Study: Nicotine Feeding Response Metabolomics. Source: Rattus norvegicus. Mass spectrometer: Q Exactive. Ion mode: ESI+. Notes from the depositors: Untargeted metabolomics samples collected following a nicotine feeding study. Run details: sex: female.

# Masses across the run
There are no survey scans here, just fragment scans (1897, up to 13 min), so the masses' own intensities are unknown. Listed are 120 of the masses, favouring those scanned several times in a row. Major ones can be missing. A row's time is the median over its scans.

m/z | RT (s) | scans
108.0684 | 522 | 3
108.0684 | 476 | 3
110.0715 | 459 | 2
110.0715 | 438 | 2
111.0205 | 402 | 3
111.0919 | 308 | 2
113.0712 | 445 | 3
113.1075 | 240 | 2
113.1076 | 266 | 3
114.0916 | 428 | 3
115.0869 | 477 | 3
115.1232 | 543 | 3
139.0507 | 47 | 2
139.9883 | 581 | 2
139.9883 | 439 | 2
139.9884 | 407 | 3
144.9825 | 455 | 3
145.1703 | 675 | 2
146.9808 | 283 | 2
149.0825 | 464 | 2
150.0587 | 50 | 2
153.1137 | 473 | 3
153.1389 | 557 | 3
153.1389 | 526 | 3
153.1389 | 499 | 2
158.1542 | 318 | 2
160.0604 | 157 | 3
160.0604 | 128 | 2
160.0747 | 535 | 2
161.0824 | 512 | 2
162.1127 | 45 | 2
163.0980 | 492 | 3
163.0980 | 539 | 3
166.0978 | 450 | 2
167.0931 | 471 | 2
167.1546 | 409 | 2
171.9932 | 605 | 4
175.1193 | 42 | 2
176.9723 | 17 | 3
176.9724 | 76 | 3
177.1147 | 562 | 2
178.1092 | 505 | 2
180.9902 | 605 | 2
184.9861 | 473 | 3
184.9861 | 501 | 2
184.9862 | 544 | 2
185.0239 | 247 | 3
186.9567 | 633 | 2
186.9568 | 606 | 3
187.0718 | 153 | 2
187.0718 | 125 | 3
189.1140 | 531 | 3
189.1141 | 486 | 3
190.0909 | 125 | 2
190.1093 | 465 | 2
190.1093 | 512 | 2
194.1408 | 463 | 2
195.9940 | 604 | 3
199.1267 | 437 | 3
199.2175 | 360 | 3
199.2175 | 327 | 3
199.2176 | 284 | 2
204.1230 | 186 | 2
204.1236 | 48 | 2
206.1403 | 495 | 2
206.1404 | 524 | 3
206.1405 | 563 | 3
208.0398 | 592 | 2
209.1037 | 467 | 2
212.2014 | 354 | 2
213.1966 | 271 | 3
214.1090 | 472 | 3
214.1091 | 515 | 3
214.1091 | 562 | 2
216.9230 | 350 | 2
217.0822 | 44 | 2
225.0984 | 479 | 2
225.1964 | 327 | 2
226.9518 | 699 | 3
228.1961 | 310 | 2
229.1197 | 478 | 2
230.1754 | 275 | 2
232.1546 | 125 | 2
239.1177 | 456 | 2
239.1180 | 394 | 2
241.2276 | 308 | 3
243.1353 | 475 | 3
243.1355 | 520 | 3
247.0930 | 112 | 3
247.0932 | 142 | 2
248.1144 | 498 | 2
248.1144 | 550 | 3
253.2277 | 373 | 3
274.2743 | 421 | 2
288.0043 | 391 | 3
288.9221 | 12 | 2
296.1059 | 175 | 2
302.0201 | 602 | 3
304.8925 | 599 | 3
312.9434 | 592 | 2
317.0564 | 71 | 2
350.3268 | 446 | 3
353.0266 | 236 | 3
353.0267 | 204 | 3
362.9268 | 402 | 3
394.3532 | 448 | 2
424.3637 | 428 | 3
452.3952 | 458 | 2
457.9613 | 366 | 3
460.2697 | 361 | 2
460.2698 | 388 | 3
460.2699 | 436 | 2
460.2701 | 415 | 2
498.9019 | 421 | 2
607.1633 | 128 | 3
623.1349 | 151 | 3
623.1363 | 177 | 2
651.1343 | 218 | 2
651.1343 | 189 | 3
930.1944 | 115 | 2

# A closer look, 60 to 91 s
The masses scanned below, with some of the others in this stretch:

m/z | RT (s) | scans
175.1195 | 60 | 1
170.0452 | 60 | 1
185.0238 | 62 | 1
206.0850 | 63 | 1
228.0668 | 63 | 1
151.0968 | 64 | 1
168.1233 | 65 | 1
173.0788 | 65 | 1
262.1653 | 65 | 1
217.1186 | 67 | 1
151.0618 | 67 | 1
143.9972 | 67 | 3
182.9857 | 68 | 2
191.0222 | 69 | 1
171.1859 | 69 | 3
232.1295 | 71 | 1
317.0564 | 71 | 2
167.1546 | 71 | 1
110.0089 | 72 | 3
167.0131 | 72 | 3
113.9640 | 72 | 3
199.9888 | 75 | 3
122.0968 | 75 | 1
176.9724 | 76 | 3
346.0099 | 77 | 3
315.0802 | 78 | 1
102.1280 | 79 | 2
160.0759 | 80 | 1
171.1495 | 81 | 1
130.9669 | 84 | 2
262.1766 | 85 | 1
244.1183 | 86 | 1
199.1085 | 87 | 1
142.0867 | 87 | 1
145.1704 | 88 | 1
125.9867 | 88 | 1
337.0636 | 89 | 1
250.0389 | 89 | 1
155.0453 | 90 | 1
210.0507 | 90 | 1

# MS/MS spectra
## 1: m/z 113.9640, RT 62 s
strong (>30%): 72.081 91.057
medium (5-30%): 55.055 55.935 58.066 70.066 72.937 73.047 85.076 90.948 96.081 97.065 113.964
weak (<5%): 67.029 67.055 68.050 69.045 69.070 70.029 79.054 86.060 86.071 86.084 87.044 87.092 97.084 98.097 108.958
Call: Reads as iron adduct ion (FeC2H4NO+). This scan alone may not settle the call.

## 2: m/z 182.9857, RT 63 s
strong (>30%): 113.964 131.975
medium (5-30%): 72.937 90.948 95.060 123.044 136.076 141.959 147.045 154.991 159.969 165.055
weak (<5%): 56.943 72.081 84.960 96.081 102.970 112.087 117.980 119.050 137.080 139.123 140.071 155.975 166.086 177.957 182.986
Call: Reads as iron adduct ion (FeC5H7N2O2+).

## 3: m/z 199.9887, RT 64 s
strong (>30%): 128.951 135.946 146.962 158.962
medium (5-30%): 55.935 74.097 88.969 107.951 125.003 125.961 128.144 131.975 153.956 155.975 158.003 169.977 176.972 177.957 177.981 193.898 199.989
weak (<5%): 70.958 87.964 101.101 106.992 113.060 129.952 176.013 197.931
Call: Reads as inorganic or metal-containing ion.

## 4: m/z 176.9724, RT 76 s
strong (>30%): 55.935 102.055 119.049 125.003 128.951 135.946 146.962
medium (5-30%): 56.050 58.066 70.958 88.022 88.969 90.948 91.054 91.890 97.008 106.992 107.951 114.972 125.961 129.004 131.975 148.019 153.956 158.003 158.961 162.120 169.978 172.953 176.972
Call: Reads as inorganic or metal-containing ion.

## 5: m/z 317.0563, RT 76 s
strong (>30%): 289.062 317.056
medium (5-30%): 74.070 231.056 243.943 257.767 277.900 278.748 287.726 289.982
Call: Ion formula probably C18H9N2O4+.
Fragment ions:
- 289.062 C17H9N2O3+ (loss of CO)
- 317.056 C18H9N2O4+ precursor

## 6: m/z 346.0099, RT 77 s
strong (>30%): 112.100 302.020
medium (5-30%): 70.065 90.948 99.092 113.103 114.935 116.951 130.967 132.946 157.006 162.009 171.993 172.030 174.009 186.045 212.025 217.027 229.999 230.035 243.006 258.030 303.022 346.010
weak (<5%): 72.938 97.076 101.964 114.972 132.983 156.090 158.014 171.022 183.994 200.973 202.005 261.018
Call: Losses from the precursor: CO2 to 302.020. Fragments with one fitting formula: 99.092 C5H11N2+, 70.065 C4H8N+. Possible markers: 70.065 (proline immonium). Formula: undetermined. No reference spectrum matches.

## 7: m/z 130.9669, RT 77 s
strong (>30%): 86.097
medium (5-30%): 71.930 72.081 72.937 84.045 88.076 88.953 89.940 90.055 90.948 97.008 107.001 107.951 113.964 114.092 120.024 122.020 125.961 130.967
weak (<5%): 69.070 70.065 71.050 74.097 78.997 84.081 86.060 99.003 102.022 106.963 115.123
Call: Reads as iron adduct ion (FeC2H5NO2+).

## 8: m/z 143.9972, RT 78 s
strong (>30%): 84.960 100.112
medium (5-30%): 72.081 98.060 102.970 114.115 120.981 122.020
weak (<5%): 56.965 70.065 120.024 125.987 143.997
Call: Formula: undetermined. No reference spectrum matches.

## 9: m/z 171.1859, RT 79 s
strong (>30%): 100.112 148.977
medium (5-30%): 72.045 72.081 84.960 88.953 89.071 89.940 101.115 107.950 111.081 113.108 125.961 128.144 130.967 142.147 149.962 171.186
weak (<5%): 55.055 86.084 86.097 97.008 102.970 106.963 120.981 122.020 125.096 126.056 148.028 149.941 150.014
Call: Likely formula C10H22N2 ([M+H]+, ion C10H23N2+).
Fragment ions:
- 72.081 C4H10N+ (loss of C6H13N)
- 86.097 C5H12N+ (loss of C5H11N)
- 100.112 C6H14N+ (loss of C4H9N)
- 113.108 C6H13N2+ (loss of C4H10)
- 128.144 C8H18N+ (loss of C2H5N)
- 171.186 C10H23N2+ precursor

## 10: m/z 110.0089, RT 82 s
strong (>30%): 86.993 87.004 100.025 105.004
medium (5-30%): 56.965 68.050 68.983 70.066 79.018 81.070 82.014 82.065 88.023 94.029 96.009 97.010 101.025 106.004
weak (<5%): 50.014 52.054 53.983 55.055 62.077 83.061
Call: Reads as magnesium adduct ion (MgC3H4NO2+).

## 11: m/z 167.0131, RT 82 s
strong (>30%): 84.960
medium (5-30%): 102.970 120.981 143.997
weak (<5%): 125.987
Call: Reads as inorganic or metal-containing ion.

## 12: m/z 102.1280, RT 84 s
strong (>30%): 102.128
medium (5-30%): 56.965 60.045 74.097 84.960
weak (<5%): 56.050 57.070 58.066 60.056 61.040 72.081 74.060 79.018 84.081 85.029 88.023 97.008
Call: Likely formula C6H15N ([M+H]+, ion C6H16N+).

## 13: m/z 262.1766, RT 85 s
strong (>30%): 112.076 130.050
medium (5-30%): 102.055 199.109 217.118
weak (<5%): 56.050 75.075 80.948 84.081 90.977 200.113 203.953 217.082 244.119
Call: [M+NH4]+ of C11H20N2O4; best candidate, uncertain: hexanoylglutamine, CCCCCC(=O)NC(CCC(N)=O)C(=O)O.
Ranked candidates for C11H20N2O4 [M+NH4]+:
- hexanoylglutamine, CCCCCC(=O)NC(CCC(N)=O)C(=O)O: 0.51
- isocaproylglutamine, CC(C)CCC(=O)NC(CCC(N)=O)C(=O)O: 0.20
- none of these: 0.29
Fragment ions:
- 56.050 C3H6N+
- 102.055 C4H8NO2+
- 112.076 C6H10NO+
- 130.050 C5H8NO3+
- 199.109 C9H15N2O3+
- 217.118 C9H17N2O4+ (loss of C2H7N)

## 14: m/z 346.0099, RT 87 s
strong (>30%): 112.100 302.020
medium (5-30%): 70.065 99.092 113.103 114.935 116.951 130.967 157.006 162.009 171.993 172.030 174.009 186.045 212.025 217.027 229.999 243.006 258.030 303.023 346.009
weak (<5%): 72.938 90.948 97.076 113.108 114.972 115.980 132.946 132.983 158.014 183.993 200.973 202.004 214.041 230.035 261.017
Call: Losses from the precursor: CO2 to 302.020. Fragments with one fitting formula: 99.092 C5H11N2+, 70.065 C4H8N+. Possible markers: 70.065 (proline immonium). Formula: undetermined. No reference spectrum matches.

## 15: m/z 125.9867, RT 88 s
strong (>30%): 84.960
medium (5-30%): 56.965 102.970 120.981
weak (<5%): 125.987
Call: Reads as calcium adduct ion (CaC3H4NO2+).

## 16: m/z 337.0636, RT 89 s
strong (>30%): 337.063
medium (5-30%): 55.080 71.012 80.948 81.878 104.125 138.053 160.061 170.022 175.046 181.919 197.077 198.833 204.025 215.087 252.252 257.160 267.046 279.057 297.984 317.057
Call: Losses from the precursor: HF to 317.057. Fragments with one fitting formula: 160.061 C6H10NO4+. Formula: undetermined. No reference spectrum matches.

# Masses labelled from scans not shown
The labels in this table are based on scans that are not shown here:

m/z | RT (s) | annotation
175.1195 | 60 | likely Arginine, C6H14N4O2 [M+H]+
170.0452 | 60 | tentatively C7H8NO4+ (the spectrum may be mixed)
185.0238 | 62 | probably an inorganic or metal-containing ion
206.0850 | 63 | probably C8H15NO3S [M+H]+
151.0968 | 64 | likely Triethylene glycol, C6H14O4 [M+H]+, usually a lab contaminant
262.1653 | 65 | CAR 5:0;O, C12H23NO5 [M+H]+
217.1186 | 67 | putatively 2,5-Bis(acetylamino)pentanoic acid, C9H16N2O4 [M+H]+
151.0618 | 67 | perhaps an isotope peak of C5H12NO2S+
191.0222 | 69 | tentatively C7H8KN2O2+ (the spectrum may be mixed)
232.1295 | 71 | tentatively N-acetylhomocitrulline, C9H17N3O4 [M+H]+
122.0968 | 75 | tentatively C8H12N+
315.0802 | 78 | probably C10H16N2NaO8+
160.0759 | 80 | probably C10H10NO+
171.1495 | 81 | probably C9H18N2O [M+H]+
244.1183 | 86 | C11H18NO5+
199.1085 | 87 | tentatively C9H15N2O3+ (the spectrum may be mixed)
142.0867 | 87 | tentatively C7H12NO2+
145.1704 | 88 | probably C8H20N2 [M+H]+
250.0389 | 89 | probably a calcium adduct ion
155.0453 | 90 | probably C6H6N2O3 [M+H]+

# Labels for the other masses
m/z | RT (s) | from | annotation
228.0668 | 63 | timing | probably [M+Na]+ of the molecule that gives 206.0850 (C8H15NO3S)
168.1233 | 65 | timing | probably [M+NH4]+ of the molecule that gives 151.0968 (likely Triethylene glycol), usually a lab contaminant
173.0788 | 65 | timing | probably [M+Na]+ of the molecule that gives 151.0968 (likely Triethylene glycol), usually a lab contaminant
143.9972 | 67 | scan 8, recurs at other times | unassigned (perhaps background, or a peak's tail)
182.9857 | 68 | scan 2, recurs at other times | probably an iron adduct ion (perhaps background, or a peak's tail)
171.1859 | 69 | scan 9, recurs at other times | probably C10H22N2 [M+H]+ (perhaps background, or a peak's tail)
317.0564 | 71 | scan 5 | tentatively C18H9N2O4+
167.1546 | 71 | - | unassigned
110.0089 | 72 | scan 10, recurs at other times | probably a magnesium adduct ion (perhaps background, or a peak's tail)
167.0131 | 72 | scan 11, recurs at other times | probably an inorganic or metal-containing ion (perhaps background, or a peak's tail)
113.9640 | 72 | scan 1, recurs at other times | probably an iron adduct ion (perhaps background, or a peak's tail)
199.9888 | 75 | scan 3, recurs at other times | probably an inorganic or metal-containing ion (perhaps background, or a peak's tail)
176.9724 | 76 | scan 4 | probably an inorganic or metal-containing ion
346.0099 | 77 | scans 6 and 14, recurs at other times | unassigned (perhaps background, or a peak's tail)
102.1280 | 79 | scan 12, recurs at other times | probably C6H15N [M+H]+ (perhaps background, or a peak's tail)
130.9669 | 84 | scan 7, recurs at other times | probably an iron adduct ion (perhaps background, or a peak's tail)
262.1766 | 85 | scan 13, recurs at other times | tentatively hexanoylglutamine, C11H20N2O4 [M+NH4]+ (perhaps background, or a peak's tail)
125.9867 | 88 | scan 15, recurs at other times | probably a calcium adduct ion (perhaps background, or a peak's tail)
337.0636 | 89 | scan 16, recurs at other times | unassigned (perhaps background, or a peak's tail)
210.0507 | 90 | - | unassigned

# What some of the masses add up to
- At 63 s, 2 masses probably come from one molecule, C8H15NO3S: 206.0850 [M+H]+ and 228.0668 [M+Na]+.
- At 64 s, 3 masses probably come from one molecule, likely Triethylene glycol (C6H14O4), usually a lab contaminant: 151.0968 [M+H]+, 173.0788 [M+Na]+ and 168.1233 [M+NH4]+.